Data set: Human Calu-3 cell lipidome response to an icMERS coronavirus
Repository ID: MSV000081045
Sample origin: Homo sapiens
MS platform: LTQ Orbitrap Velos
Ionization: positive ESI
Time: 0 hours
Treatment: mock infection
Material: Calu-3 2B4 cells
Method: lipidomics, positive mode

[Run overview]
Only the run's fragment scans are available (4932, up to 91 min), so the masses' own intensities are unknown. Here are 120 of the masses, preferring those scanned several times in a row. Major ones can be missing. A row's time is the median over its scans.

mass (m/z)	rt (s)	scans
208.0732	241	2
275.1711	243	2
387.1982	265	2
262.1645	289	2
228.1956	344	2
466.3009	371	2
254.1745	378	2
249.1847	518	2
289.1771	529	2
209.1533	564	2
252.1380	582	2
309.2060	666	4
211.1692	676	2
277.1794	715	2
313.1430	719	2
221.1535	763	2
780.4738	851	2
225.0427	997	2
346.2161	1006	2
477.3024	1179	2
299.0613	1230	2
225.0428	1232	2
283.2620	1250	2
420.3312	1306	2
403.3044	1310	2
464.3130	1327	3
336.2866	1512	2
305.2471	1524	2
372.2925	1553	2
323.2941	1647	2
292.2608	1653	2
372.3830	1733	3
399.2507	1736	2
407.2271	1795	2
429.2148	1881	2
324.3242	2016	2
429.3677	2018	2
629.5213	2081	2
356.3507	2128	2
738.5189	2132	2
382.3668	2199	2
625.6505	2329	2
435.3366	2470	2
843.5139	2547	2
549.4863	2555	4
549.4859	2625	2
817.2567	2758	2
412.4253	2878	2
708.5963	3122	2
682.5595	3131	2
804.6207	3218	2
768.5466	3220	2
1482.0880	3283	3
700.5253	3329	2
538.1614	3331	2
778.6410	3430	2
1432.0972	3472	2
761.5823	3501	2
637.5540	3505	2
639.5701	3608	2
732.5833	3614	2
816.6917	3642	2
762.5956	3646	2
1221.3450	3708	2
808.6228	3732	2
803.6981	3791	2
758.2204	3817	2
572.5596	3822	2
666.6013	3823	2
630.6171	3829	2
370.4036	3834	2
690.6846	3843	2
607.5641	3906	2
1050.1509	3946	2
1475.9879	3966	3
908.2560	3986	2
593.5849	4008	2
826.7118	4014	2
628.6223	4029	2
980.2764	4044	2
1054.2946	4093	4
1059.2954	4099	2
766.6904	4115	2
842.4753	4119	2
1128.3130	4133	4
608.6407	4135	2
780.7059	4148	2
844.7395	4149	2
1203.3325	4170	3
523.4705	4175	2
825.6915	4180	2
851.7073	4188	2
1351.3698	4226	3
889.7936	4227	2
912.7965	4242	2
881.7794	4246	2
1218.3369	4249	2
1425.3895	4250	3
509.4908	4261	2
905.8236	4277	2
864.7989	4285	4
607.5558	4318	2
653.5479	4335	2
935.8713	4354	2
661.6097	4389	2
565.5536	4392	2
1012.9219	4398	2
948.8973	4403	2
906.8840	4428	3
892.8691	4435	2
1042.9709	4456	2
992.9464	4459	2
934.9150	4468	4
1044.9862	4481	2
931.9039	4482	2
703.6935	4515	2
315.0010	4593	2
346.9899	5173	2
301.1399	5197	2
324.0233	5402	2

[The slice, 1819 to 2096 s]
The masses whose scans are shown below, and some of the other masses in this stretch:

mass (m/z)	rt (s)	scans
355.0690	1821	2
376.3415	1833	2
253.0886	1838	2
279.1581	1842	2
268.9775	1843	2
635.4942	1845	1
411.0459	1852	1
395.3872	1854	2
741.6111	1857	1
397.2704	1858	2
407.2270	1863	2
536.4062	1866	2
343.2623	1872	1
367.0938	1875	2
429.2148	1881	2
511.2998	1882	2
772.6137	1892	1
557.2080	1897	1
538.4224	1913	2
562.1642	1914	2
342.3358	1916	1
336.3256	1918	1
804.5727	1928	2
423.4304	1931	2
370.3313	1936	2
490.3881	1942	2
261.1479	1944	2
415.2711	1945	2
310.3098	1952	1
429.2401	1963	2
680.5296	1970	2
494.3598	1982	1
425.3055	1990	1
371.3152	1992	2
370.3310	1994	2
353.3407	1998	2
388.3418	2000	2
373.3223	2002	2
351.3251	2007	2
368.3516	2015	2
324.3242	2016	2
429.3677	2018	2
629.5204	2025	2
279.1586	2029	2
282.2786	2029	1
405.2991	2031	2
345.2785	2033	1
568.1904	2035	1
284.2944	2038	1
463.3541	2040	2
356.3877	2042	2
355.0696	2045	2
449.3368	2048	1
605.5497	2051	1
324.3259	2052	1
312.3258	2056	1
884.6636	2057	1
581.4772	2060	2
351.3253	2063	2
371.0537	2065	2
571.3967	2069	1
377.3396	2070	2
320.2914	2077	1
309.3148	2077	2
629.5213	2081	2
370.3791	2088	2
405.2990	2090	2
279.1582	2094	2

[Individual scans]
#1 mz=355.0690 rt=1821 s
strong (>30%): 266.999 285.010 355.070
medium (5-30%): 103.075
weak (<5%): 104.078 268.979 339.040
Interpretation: Likely siloxane background ion.

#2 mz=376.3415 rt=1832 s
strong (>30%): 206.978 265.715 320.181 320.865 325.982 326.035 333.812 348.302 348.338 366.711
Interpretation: Best ion formula, uncertain: C21H46NO4+. This scan alone may not settle the call.

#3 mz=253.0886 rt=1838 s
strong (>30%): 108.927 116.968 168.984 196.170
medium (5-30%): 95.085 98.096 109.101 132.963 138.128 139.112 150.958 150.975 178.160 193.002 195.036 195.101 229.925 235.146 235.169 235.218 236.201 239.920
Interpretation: By mass alone: 139.112 C9H15O+, 109.101 C8H13+, 95.085 C7H11+.

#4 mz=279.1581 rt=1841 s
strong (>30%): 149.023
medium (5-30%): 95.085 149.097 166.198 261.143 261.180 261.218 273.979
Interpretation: C16H23O4+; most likely C16H22O4 as [M+H]+. No structure assigned.
Fragment ions: 95.085 = C7H11+ (loss of C9H12O4); 149.023 = C8H5O3+ (loss of C8H18O); 149.097 = C10H13O+ (loss of C6H10O3)

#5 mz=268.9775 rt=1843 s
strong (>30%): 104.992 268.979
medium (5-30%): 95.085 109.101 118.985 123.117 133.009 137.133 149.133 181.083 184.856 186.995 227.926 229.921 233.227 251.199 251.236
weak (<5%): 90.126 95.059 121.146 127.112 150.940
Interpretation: No confident match or formula.

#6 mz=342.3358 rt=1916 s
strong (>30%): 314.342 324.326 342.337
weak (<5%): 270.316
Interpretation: C21H44NO2+; most likely C21H43NO2 as [M+H]+. No structure assigned.
Fragment ions: 314.342 = C20H44NO+ (loss of CO); 324.326 = C21H42NO+ (loss of H2O); 342.337 = C21H44NO2+ precursor

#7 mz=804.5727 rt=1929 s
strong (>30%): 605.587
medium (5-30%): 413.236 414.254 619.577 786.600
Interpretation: C43H83NO10P+; most likely C43H82NO10P as [M+H]+. No structure assigned. This scan alone may not settle the call.
Fragment ions: 605.587 = C40H77O3+ (loss of C3H6NO7P); 619.577 = C37H80O4P+ (loss of C6H3NO6)
Chance of each structure for C43H82NO10P [M+H]+: CCCCCCCCC=CCCCCCCCC(=O)OC(COC(=O)CCCCCCCCCCCCCCCCC)COP(=O)(O)OCCNCC(=O)O, p=28%; PT(18:0/18:1(9Z)), CCCCCCCCC=CCCCCCCCC(=O)OC(COC(=O)CCCCCCCCCCCCCCCCC)COP(=O)(O)OC(C)C(N)C(=O)O, p=10%; CCCCCCCCC=CCCCCCCCC(=O)OC(COC(=O)CCCCCCCCCCCCCCCCC)COP(=O)(O)OCC(NC)C(=O)O, p=3%; something else, p=59%

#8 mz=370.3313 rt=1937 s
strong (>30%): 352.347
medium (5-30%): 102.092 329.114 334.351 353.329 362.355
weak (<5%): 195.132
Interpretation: Best ion formula, uncertain: C22H44NO3+. Some main peaks are unassigned, so the spectrum may be mixed.

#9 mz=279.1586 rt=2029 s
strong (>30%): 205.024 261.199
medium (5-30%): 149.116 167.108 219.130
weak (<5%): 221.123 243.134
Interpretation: Best ion formula, uncertain: C16H23O4+. This scan alone may not settle the call. Some main peaks are unassigned, so the spectrum may be mixed.

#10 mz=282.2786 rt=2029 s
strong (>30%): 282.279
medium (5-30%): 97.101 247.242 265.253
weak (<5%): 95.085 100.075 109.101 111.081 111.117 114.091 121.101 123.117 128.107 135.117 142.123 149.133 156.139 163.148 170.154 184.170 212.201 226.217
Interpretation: A weak lead: FA 18:1 amide, C18H35NO, [M+H]+.
Fragment ions: 95.085 = C7H11+ (loss of C11H25NO); 97.101 = C7H13+ (loss of C11H23NO); 100.075 = C5H10NO+ (loss of C13H26); 109.101 = C8H13+ (loss of C10H23NO); 111.081 = C7H11O+ (loss of C11H25N); 111.117 = C8H15+ (loss of C10H21NO); 114.091 = C6H12NO+ (loss of C12H24); 121.101 = C9H13+; 123.117 = C9H15+ (loss of C9H21NO); 128.107 = C7H14NO+ (loss of C11H22); 135.117 = C10H15+; 142.123 = C8H16NO+ (loss of C10H20); 149.133 = C11H17+; 156.139 = C9H18NO+ (loss of C9H18); 170.154 = C10H20NO+ (loss of C8H16); 184.170 = C11H22NO+ (loss of C7H14); 212.201 = C13H26NO+ (loss of C5H10); 226.217 = C14H28NO+ (loss of C4H8); 247.242 = C18H31+ (loss of H2O + NH3); 265.253 = C18H33O+ (loss of NH3); 282.279 = C18H36NO+ precursor

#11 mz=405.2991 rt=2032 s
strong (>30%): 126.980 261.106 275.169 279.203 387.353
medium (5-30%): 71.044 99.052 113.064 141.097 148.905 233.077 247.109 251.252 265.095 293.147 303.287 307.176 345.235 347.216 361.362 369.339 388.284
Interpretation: Best ion formula, uncertain: C25H41O4+. This scan alone may not settle the call. Some main peaks are unassigned, so the spectrum may be mixed.

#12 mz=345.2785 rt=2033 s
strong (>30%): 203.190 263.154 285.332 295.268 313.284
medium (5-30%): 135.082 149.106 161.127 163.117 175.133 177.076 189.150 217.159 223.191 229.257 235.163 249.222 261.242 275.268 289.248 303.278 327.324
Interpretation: Best ion formula, uncertain: C23H37O2+. This scan alone may not settle the call. Some main peaks are unassigned, so the spectrum may be mixed.

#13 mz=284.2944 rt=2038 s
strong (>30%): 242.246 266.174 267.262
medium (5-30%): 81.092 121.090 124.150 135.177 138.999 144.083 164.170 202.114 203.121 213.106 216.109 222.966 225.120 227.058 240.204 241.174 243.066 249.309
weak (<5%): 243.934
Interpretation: Best ion formula, uncertain: C18H38NO+. Some main peaks are unassigned, so the spectrum may be mixed.

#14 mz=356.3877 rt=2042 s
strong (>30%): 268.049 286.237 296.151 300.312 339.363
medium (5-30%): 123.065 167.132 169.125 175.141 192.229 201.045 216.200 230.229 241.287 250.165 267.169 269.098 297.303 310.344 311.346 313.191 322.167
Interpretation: Best ion formula, uncertain: C23H50NO+.

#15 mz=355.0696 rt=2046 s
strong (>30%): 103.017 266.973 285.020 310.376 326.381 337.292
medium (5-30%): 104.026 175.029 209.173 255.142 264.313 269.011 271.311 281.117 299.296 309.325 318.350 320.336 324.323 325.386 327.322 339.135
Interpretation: Likely siloxane background ion. This scan alone may not settle the call.

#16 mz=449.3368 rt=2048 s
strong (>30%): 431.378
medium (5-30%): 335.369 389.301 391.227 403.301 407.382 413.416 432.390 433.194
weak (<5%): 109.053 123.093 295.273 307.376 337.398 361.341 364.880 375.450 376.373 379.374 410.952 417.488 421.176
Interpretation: Best ion formula, uncertain: C26H45N2O4+. This scan alone may not settle the call. Some main peaks are unassigned, so the spectrum may be mixed.

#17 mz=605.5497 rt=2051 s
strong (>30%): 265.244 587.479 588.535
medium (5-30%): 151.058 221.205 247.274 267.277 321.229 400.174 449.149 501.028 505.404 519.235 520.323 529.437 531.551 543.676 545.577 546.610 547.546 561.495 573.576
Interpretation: Composition C39H73O4+; not identified further. This scan alone may not settle the call. Some main peaks are unassigned, so the spectrum may be mixed.

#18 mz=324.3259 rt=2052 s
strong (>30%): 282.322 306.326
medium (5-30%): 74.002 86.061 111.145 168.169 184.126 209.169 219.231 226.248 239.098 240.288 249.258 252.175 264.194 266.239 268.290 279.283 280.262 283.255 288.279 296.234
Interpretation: Best ion formula, uncertain: C21H42NO+. This scan alone may not settle the call. Some main peaks are unassigned, so the spectrum may be mixed.

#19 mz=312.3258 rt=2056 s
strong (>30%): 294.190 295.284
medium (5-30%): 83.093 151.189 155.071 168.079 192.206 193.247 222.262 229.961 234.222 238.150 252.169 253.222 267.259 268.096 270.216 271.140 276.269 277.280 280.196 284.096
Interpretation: Best ion formula, uncertain: C20H42NO+. This scan alone may not settle the call. Some main peaks are unassigned, so the spectrum may be mixed.

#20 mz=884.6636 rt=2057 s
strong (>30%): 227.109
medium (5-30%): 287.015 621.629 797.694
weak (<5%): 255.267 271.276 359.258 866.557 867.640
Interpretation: Best ion formula, uncertain: C46H94NO14+. This scan alone may not settle the call. Some main peaks are unassigned, so the spectrum may be mixed.

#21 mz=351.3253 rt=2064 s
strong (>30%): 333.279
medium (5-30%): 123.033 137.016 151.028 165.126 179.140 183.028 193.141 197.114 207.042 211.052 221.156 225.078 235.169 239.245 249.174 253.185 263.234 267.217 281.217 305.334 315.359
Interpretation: Composition C23H43O2+; not identified further. This scan alone may not settle the call. Some main peaks are unassigned, so the spectrum may be mixed.

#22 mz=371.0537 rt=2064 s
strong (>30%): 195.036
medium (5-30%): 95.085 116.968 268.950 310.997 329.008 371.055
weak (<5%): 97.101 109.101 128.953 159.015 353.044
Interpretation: Likely metal adduct ion. This scan alone may not settle the call.

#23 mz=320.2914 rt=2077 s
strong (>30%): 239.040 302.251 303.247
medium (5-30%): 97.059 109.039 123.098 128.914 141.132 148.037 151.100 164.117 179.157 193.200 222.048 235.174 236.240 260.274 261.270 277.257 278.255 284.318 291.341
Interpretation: Composition C19H39NNaO+; not identified further. This ion alone may not settle the call. Some main peaks are unassigned, so the spectrum may be mixed.

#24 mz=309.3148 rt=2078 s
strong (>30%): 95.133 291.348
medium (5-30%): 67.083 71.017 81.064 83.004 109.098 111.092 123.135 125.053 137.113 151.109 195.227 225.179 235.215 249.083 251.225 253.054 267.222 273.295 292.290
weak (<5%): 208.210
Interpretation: Composition C21H41O+; not identified further. This scan alone may not settle the call. Some main peaks are unassigned, so the spectrum may be mixed.

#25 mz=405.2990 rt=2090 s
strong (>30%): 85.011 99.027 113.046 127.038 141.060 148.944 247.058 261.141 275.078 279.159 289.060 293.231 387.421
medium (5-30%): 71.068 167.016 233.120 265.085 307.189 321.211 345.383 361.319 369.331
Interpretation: Best ion formula, uncertain: C25H41O4+. This scan alone may not settle the call. Some main peaks are unassigned, so the spectrum may be mixed.

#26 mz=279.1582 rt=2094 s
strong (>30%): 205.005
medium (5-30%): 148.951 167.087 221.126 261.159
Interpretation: Composition C16H23O4+; not identified further. This scan alone may not settle the call. Some main peaks are unassigned, so the spectrum may be mixed.

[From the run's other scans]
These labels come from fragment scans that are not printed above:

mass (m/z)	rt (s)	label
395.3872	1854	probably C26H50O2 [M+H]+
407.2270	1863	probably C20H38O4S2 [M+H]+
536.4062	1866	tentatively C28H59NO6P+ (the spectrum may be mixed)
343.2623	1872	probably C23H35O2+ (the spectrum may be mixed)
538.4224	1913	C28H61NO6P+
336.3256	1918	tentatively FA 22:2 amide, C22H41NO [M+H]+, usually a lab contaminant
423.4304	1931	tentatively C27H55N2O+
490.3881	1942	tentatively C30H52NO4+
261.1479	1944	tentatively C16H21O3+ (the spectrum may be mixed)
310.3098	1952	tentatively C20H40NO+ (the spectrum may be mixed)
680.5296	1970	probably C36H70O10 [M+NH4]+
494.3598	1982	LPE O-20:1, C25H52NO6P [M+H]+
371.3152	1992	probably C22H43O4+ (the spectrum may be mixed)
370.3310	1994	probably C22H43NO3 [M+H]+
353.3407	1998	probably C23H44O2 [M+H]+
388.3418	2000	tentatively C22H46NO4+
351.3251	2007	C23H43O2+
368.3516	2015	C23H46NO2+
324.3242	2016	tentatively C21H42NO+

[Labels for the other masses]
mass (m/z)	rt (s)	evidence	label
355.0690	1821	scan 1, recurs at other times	probably a siloxane background ion (perhaps background, or a peak's tail)
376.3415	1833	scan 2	tentatively C21H46NO4+
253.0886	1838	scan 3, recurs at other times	unassigned (perhaps background, or a peak's tail)
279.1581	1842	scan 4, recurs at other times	probably C16H22O4 [M+H]+ (perhaps background, or a peak's tail)
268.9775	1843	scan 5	unassigned
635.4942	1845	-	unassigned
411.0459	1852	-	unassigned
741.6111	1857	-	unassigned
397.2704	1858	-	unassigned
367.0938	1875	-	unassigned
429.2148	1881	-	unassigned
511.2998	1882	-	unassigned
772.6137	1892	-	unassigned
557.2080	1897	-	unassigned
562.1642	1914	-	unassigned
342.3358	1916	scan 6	probably C21H43NO2 [M+H]+
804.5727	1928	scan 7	probably C43H82NO10P [M+H]+
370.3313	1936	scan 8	tentatively C22H44NO3+ (the spectrum may be mixed)
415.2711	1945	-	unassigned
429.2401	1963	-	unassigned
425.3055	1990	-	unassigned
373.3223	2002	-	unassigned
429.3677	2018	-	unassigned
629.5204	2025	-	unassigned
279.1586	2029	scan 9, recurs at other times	tentatively C16H23O4+ (the spectrum may be mixed) (perhaps background, or a peak's tail)
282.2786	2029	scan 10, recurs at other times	tentatively FA 18:1 amide, C18H35NO [M+H]+, usually a lab contaminant (perhaps background, or a peak's tail)
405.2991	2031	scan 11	tentatively C25H41O4+ (the spectrum may be mixed)
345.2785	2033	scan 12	tentatively C23H37O2+ (the spectrum may be mixed)
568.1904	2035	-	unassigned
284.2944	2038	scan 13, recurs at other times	tentatively C18H38NO+ (the spectrum may be mixed) (perhaps background, or a peak's tail)
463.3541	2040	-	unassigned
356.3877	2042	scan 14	tentatively C23H50NO+
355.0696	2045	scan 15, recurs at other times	probably a siloxane background ion (perhaps background, or a peak's tail)
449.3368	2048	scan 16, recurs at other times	tentatively C26H45N2O4+ (the spectrum may be mixed) (perhaps background, or a peak's tail)
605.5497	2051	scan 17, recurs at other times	probably C39H73O4+ (the spectrum may be mixed) (perhaps background, or a peak's tail)
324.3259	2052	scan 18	tentatively C21H42NO+ (the spectrum may be mixed)
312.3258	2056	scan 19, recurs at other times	tentatively C20H42NO+ (the spectrum may be mixed) (perhaps background, or a peak's tail)
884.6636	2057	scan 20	tentatively C46H94NO14+ (the spectrum may be mixed)
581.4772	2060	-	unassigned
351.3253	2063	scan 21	probably C23H43O2+ (the spectrum may be mixed)
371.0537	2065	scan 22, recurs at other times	probably a metal adduct ion (perhaps background, or a peak's tail)
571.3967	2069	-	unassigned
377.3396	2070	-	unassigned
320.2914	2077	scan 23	probably C19H39NNaO+ (the spectrum may be mixed)
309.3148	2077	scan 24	probably C21H41O+ (the spectrum may be mixed)
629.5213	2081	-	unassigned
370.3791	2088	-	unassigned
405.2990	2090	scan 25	tentatively C25H41O4+ (the spectrum may be mixed)
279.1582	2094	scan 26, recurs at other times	probably C16H23O4+ (the spectrum may be mixed) (perhaps background, or a peak's tail)